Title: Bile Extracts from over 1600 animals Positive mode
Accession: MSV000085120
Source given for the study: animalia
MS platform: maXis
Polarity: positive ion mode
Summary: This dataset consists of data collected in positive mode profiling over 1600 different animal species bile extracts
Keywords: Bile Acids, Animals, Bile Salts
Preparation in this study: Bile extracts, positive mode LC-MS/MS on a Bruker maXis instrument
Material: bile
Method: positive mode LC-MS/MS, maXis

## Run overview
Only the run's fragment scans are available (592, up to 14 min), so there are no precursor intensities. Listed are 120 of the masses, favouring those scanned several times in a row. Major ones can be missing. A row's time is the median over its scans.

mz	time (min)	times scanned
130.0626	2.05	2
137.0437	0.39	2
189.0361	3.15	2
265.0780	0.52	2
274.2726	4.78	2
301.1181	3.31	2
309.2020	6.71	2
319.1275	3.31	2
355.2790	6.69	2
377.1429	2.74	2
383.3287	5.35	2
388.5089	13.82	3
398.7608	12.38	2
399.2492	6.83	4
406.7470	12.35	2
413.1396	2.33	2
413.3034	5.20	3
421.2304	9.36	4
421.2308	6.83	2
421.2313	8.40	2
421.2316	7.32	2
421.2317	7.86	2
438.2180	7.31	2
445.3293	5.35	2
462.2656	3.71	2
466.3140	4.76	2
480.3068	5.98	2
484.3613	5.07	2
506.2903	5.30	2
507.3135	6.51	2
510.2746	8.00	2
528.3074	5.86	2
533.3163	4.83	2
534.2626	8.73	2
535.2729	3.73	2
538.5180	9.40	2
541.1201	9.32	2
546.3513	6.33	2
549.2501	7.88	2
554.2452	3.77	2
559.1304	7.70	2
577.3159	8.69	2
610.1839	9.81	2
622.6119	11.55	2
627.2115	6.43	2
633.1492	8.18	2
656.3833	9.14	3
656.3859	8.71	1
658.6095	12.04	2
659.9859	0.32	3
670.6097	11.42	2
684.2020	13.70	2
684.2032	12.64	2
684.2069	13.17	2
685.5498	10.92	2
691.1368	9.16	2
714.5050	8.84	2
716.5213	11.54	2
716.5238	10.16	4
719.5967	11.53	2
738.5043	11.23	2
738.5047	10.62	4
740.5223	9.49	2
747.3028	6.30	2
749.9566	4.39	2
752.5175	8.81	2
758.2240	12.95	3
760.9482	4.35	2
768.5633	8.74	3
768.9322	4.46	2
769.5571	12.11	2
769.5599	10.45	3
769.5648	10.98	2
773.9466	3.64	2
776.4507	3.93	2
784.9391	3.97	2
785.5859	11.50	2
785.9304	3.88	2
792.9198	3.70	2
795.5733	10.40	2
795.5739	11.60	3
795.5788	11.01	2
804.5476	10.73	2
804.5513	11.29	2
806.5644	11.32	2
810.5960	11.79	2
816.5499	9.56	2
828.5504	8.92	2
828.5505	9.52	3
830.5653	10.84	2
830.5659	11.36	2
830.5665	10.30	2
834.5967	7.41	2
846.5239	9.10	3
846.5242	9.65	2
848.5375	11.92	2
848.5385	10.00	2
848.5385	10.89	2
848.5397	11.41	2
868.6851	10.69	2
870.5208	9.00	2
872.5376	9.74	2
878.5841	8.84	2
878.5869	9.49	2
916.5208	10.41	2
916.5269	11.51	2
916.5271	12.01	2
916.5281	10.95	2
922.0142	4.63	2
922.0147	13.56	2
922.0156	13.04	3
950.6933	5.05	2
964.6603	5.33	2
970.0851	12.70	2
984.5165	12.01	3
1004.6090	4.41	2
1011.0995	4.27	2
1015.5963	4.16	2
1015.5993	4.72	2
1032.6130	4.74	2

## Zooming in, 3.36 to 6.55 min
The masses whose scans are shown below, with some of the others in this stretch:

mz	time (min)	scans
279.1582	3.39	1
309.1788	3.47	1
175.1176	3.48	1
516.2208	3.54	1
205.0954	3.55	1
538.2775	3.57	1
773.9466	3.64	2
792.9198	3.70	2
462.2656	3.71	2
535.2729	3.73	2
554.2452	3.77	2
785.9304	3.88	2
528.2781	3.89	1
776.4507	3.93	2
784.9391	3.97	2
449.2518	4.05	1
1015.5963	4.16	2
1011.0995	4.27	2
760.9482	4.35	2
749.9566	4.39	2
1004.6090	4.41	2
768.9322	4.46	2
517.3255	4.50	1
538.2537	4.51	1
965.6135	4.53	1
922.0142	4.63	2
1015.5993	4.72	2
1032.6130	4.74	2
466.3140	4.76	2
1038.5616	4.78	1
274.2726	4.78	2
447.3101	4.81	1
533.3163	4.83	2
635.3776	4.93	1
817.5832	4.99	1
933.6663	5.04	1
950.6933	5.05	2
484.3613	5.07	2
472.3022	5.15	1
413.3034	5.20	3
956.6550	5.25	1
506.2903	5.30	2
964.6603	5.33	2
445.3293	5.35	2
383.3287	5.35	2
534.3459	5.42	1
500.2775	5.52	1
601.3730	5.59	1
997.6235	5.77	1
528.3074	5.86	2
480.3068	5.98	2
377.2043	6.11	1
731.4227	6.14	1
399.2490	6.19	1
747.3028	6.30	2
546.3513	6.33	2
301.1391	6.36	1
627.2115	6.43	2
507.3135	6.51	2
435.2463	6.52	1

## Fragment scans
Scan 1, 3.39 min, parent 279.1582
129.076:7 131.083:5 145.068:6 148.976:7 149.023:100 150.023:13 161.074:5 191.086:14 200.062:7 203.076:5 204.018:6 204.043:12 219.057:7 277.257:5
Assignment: Peaks explained: 191.086 C15H11+, 149.023 C8H5O3+, 131.083 C10H11+. Likely formula C16H22O4 ([M+H]+, ion C16H23O4+). Likely class: Benzene and substituted derivatives.
Ranked candidates for C16H22O4 [M+H]+: Dibutyl phthalate, CCCCOC(=O)c1ccccc1C(=O)OCCCC, p=14%; Diisobutyl phthalate, CC(C)COC(=O)c1ccccc1C(=O)OCC(C)C, p=5%; Octyl hydrogen phthalate, CCCCCCCCOC(=O)c1ccccc1C(=O)O, p=3%; none of these, p=78%

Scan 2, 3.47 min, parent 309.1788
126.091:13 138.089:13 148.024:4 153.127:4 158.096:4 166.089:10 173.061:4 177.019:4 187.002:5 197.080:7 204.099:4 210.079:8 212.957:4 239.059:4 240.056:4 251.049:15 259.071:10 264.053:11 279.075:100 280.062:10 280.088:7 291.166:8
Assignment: Best ion formula, uncertain: C16H25N2O4+. A better scan would help confirm this. Some main peaks are unassigned, so the spectrum may be mixed.

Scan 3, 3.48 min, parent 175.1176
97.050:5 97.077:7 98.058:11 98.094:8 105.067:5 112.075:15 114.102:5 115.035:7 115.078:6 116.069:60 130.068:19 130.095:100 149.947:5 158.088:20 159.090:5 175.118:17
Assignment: Losses from the precursor: CH3NO to 130.095. Fragment formulas: 116.069 C5H10NO2+, 114.102 C5H12N3+, 105.067 C3H9N2O2+, 97.077 C5H9N2+. Composition C6H15N4O2+; not identified further.

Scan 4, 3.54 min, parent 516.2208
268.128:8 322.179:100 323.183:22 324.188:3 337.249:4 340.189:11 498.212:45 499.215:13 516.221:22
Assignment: Fragment formulas: 498.212 C27H32NO8+, 340.189 C21H26NO3+, 322.179 C21H24NO2+. Likely formula C27H33NO9 ([M+H]+, ion C27H34NO9+).

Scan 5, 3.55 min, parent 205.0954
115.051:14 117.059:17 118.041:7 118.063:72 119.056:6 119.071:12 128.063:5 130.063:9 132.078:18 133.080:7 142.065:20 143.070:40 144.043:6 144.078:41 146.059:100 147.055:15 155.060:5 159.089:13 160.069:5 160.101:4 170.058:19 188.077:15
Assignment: Losses from the precursor: H2O + NH3 to 170.058, CH2O2 to 159.089. Peaks explained: 146.059 C9H8NO+, 118.063 C8H8N+. [M+H]+ of C11H12N2O2; best candidate, uncertain: Tryptophan, NC(Cc1c[nH]c2ccccc12)C(=O)O. Likely class: Indoles and derivatives.
Ranked candidates for C11H12N2O2 [M+H]+: Tryptophan, NC(Cc1c[nH]c2ccccc12)C(=O)O, p=69%; none of these, p=31%

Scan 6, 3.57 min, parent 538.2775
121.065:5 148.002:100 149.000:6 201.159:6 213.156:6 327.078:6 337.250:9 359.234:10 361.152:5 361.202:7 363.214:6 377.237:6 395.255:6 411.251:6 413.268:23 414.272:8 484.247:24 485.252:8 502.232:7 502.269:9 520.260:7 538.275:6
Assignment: Losses from the precursor: 3 H2O to 484.247. [M+Na]+ of C26H45NO7S; probably Taurocholic acid, CC(CCC(=O)NCCS(=O)(=O)O)C1CCC2C3C(O)CC4CC(O)CCC4(C)C3CC(O)C12C or a near isomer.
Ranked candidates for C26H45NO7S [M+Na]+: Taurocholic acid, CC(CCC(=O)NCCS(=O)(=O)O)C1CCC2C3C(O)CC4CC(O)CCC4(C)C3CC(O)C12C, p=20%; taurohyocholic acid, CC(CCC(=O)NCCS(=O)(=O)O)C1CCC2C3C(O)C(O)C4CC(O)CCC4(C)C3CCC12C, p=12%; CC(CCC(=O)NCCS(=O)(=O)O)C1CCC2C3(O)CCC4CC(O)CCC4(C)C3CC(O)C12C, p=8%; CC(CCC(=O)NCCS(=O)(=O)O)C1CCC2C3CC(O)C4CC(O)CCC4(C)C3CC(O)C12C, p=8%; CC(CCC(=O)NCCS(=O)(=O)O)C1CCC2C3C(O)CC4CC(O)CCC4(C)C3C(O)CC12C, p=7%; none of these, p=45%

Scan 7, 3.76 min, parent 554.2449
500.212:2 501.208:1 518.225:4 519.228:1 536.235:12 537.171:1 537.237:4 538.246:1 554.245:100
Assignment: Losses from the precursor: H2O to 536.235, 2 H2O to 518.225, 3 H2O to 500.212. Tentative formulas, best first: C23H40NO14+, score 0.59. If right, neutral C23H39NO14, [M+H]+. Under C23H40NO14+: assigned ions: 536.235 C23H38NO13+, 518.225 C23H36NO12+, 500.212 C23H34NO11+.

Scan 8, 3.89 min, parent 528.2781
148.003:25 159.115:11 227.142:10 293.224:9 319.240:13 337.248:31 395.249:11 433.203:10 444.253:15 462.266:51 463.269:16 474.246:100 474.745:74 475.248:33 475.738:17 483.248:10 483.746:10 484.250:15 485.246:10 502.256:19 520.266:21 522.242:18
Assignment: Losses from the precursor: 3 H2O to 474.246. Best ion formula, uncertain: C25H39N5NaO6+. This ion alone may not settle the call.

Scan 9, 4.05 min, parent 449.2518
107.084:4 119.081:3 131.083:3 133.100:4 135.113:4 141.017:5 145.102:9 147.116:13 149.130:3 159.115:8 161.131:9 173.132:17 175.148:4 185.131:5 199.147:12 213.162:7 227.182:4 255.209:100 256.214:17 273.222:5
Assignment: [M+H-H2O]+ of C25H38O8; a weak lead is Androsterone glucuronide, CC12CCC3C(CCC4CC(OC5OC(C(=O)O)C(O)C(O)C5O)CCC43C)C1CCC2=O or something close to it.

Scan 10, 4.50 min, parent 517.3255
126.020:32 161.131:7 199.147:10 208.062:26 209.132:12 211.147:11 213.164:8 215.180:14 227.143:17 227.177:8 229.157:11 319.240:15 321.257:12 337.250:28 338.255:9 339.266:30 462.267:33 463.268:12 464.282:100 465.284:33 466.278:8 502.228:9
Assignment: [M+NH4]+ of C26H45NO6S; best candidate, uncertain: Taurodeoxycholic acid, CC(CCC(=O)NCCS(=O)(=O)O)C1CCC2C3CCC4CC(O)CCC4(C)C3CC(O)C12C.
Ranked candidates for C26H45NO6S [M+NH4]+: Taurodeoxycholic acid, CC(CCC(=O)NCCS(=O)(=O)O)C1CCC2C3CCC4CC(O)CCC4(C)C3CC(O)C12C, p=57%; CC(CCC(=O)NCCS(=O)(=O)O)C1CCC2C3C(O)CC4CCCCC4(C)C3CC(O)C12C, p=5%; CC(CCC(=O)NCCS(=O)(=O)O)C1CCC2C1C(C)CC1C2C(O)CC2CC(O)CCC21C, p=4%; none of these, p=34%

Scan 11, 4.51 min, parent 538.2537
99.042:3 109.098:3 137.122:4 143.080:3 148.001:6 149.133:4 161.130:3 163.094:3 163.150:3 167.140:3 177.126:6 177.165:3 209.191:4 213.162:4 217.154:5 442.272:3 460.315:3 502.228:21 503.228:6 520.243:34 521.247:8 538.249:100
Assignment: Appears at about the same time as scan 10, and the two masses fit one molecule, C26H45NO6S, as [M+NH4]+ there and [M+K]+ here. Going by this scan only: Losses from the precursor: H2O to 520.243, 2 H2O to 502.228. Low-mass fragments fit 149.133 C11H17+. Tentative formulas, best first: C30H34F2N3O4+, score 0.17; C27H35F3N3O5+, score 0.11.

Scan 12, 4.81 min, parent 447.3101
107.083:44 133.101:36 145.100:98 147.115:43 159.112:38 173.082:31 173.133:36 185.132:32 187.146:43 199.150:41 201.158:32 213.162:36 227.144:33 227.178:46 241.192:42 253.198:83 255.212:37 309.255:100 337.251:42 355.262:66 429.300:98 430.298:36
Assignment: Assigned ions: 429.300 C27H41O4+, 355.262 C24H35O2+, 227.178 C17H23+, 147.115 C11H15+, 145.100 C11H13+, 107.083 C8H11+. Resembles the [M+H-2H2O]+ spectrum of Varanic acid (CC(CCC(O)C(C)C(=O)O)C1CCC2C3C(O)CC4CC(O)CCC4(C)C3CC(O)C12C, m/z 431.3156); the precursor differs by +O. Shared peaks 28, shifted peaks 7. That gives C27H43O5+. The link is tentative.

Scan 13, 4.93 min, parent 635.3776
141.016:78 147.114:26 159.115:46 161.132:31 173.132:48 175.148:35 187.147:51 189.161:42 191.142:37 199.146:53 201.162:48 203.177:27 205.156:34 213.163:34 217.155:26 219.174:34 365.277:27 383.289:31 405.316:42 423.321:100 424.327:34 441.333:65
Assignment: Assigned product ions: 423.321 C29H43O2+, 141.016 C6H5O4+. Composition C35H55O10+; not identified further.

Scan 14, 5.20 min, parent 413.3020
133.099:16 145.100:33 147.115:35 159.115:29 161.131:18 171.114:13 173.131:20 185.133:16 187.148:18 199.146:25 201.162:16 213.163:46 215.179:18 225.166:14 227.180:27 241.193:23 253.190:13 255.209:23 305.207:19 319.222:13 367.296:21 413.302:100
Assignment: Assigned product ions: 213.163 C16H21+, 147.115 C11H15+, 145.100 C11H13+. Level 3: related to the [M+H-2H2O]+ ion of a known compound, CC(C=CC(=O)O)C1CCC2C3CCC4CC(O)CCC4(C)C3CC(O)C12C, with +C3H6O (+58.0419 Da). 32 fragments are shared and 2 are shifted. That gives C27H41O3+. The link is tentative.

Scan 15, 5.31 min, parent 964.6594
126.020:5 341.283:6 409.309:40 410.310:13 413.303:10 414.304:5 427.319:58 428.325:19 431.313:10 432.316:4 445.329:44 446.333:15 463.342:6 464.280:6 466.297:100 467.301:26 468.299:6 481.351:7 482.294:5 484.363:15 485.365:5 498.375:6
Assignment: Best ion formula, uncertain: C57H90NO11+. This ion alone may not settle the call.

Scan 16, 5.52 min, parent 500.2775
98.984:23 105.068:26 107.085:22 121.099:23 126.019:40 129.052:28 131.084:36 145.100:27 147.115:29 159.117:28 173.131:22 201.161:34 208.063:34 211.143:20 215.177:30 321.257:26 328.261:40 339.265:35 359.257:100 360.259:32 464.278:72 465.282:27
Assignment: Fragments: 359.257 C23H35O3+, 328.261 C22H34NO+, 131.084 C10H11+, 126.019 C5H4NO3+. Level 3: LPE 20:5 | C25H42NO7P | [M+H]+.

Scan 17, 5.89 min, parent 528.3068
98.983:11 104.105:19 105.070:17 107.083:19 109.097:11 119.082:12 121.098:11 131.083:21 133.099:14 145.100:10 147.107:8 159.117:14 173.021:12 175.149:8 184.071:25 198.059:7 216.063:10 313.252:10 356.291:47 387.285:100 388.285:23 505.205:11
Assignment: Assigned product ions: 388.285 C24H38NO3+, 387.285 C25H39O3+, 356.291 C24H38NO+, 184.071 C5H15NO4P+, 131.083 C10H11+, 104.105 C5H14NO+. Composition C27H47NO7P+; not identified further.

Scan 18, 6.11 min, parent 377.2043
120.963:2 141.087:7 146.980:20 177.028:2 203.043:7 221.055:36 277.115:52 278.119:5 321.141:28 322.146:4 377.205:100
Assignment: Fragment formulas: 321.141 C12H27NaO6P+, 277.115 C10H23NaO5P+, 221.055 C6H15NaO5P+. Likely formula C16H35O6P ([M+Na]+, ion C16H35NaO6P+).
Ranked candidates for C16H35O6P [M+Na]+: CCCCOCCOP(=O)(OCCCC)OCCOCCCC (in silico), p=22%; none of these, p=78%

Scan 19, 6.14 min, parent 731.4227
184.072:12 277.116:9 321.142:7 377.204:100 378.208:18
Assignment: Appears at about the same time as scan 18, and the two masses fit one molecule, C16H35O6P, as [M+Na]+ there and [2M+Na]+ here. The ion is then C32H70NaO12P2+.

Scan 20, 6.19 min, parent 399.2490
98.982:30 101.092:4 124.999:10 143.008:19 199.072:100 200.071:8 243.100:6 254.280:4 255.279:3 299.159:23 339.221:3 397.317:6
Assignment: Fragment formulas: 299.159 C12H28O6P+, 199.072 C6H16O5P+. C18H39O7P, [M+H]+: Tri(butoxyethyl)phosphate or an isomer (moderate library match). CCCCOCCOP(=O)(OCCOCCCC)OCCOCCCC

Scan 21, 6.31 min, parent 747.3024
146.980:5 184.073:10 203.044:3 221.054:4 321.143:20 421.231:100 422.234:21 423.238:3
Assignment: Tentative formulas, best first: C29H51N2O20+, score 0.09.

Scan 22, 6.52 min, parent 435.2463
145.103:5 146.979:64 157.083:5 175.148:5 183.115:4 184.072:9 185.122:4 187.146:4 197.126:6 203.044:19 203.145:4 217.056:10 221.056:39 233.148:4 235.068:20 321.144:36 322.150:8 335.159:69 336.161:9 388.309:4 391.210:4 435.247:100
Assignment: Fragment formulas: 335.159 C13H29NaO6P+, 321.144 C12H27NaO6P+. Likely formula C19H41O7P ([M+Na]+, ion C19H41NaO7P+).
Ranked candidates for C19H41O7P [M+Na]+: CCCCCOCCOP(=O)(OCCOCCCC)OCCOCCCC (in silico), p=14%; CCCCOCCCOP(=O)(OCCOCCCC)OCCOCCCC (in silico), p=5%; bis(2-butoxyethyl) 1-butoxypropan-2-yl phosphate, CCCCOCCOP(=O)(OCCOCCCC)OC(C)COCCCC, p=4%; none of these, p=77%

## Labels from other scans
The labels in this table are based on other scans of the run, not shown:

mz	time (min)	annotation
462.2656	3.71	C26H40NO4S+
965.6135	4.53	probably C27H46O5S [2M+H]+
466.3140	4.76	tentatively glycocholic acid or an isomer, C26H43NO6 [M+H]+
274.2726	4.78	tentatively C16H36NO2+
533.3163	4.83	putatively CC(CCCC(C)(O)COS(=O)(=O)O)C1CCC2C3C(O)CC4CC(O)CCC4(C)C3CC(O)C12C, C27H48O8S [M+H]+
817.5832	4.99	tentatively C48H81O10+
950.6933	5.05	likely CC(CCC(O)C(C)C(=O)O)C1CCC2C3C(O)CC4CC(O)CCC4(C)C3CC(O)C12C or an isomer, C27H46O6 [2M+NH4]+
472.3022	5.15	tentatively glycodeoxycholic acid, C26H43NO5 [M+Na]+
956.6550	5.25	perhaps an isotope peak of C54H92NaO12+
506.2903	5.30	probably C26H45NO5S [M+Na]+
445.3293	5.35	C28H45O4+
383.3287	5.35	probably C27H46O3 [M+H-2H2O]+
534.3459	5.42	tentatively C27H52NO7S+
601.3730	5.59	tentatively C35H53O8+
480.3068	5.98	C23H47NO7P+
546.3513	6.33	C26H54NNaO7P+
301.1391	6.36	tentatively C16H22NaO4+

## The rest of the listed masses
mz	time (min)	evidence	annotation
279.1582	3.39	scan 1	probably C16H22O4 [M+H]+
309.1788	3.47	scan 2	tentatively C16H25N2O4+ (the spectrum may be mixed)
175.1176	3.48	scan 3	probably C6H15N4O2+
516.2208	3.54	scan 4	probably C27H33NO9 [M+H]+
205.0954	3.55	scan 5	tentatively Tryptophan, C11H12N2O2 [M+H]+
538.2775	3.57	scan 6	likely Taurocholic acid or an isomer, C26H45NO7S [M+Na]+
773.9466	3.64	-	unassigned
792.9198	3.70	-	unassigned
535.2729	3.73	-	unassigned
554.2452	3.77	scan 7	unassigned
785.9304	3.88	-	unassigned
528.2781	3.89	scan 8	tentatively C25H39N5NaO6+
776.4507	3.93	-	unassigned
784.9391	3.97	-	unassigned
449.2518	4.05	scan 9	tentatively Androsterone glucuronide or an isomer, C25H38O8 [M+H-H2O]+
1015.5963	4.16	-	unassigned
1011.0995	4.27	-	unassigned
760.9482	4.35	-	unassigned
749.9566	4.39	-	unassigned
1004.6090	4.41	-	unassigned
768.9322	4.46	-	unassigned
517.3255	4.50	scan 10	tentatively Taurodeoxycholic acid, C26H45NO6S [M+NH4]+
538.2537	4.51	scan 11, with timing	probably [M+K]+ of the molecule that gives 517.3255 (tentatively Taurodeoxycholic acid)
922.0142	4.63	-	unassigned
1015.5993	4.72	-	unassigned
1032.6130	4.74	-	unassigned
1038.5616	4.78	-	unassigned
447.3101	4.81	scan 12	C27H43O5+
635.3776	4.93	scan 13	C35H55O10+
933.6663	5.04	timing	probably [2M+H]+ of the molecule that gives 950.6933 (C27H46O6)
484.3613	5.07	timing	probably [M+NH4]+ of the molecule that gives 950.6933 (C27H46O6)
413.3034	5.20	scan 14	C27H41O3+
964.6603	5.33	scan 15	tentatively C57H90NO11+
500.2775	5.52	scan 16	LPE 20:5, C25H42NO7P [M+H]+
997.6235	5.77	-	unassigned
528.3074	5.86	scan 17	C27H47NO7P+
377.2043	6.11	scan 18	probably C16H35O6P [M+Na]+
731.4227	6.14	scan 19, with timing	probably [2M+Na]+ of the molecule that gives 377.2043 (C16H35O6P)
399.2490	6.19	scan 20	tentatively Tri(butoxyethyl)phosphate or an isomer, C18H39O7P [M+H]+, usually a lab contaminant
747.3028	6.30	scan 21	unassigned
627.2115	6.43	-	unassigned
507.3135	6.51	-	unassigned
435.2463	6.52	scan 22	probably C19H41O7P [M+Na]+

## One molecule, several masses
- At 4.50 min, 2 masses probably come from one molecule, tentatively Taurodeoxycholic acid (C26H45NO6S): 517.3255 [M+NH4]+ and 538.2537 [M+K]+.
- At 5.05 min, 3 masses probably come from one molecule, likely CC(CCC(O)C(C)C(=O)O)C1CCC2C3C(O)CC4CC(O)CCC4(C)C3CC(O)C12C or an isomer (C27H46O6): 950.6933 [2M+NH4]+, 484.3613 [M+NH4]+ and 933.6663 [2M+H]+.
- At 6.11 min, 2 masses probably come from one molecule, C16H35O6P: 377.2043 [M+Na]+ and 731.4227 [2M+Na]+.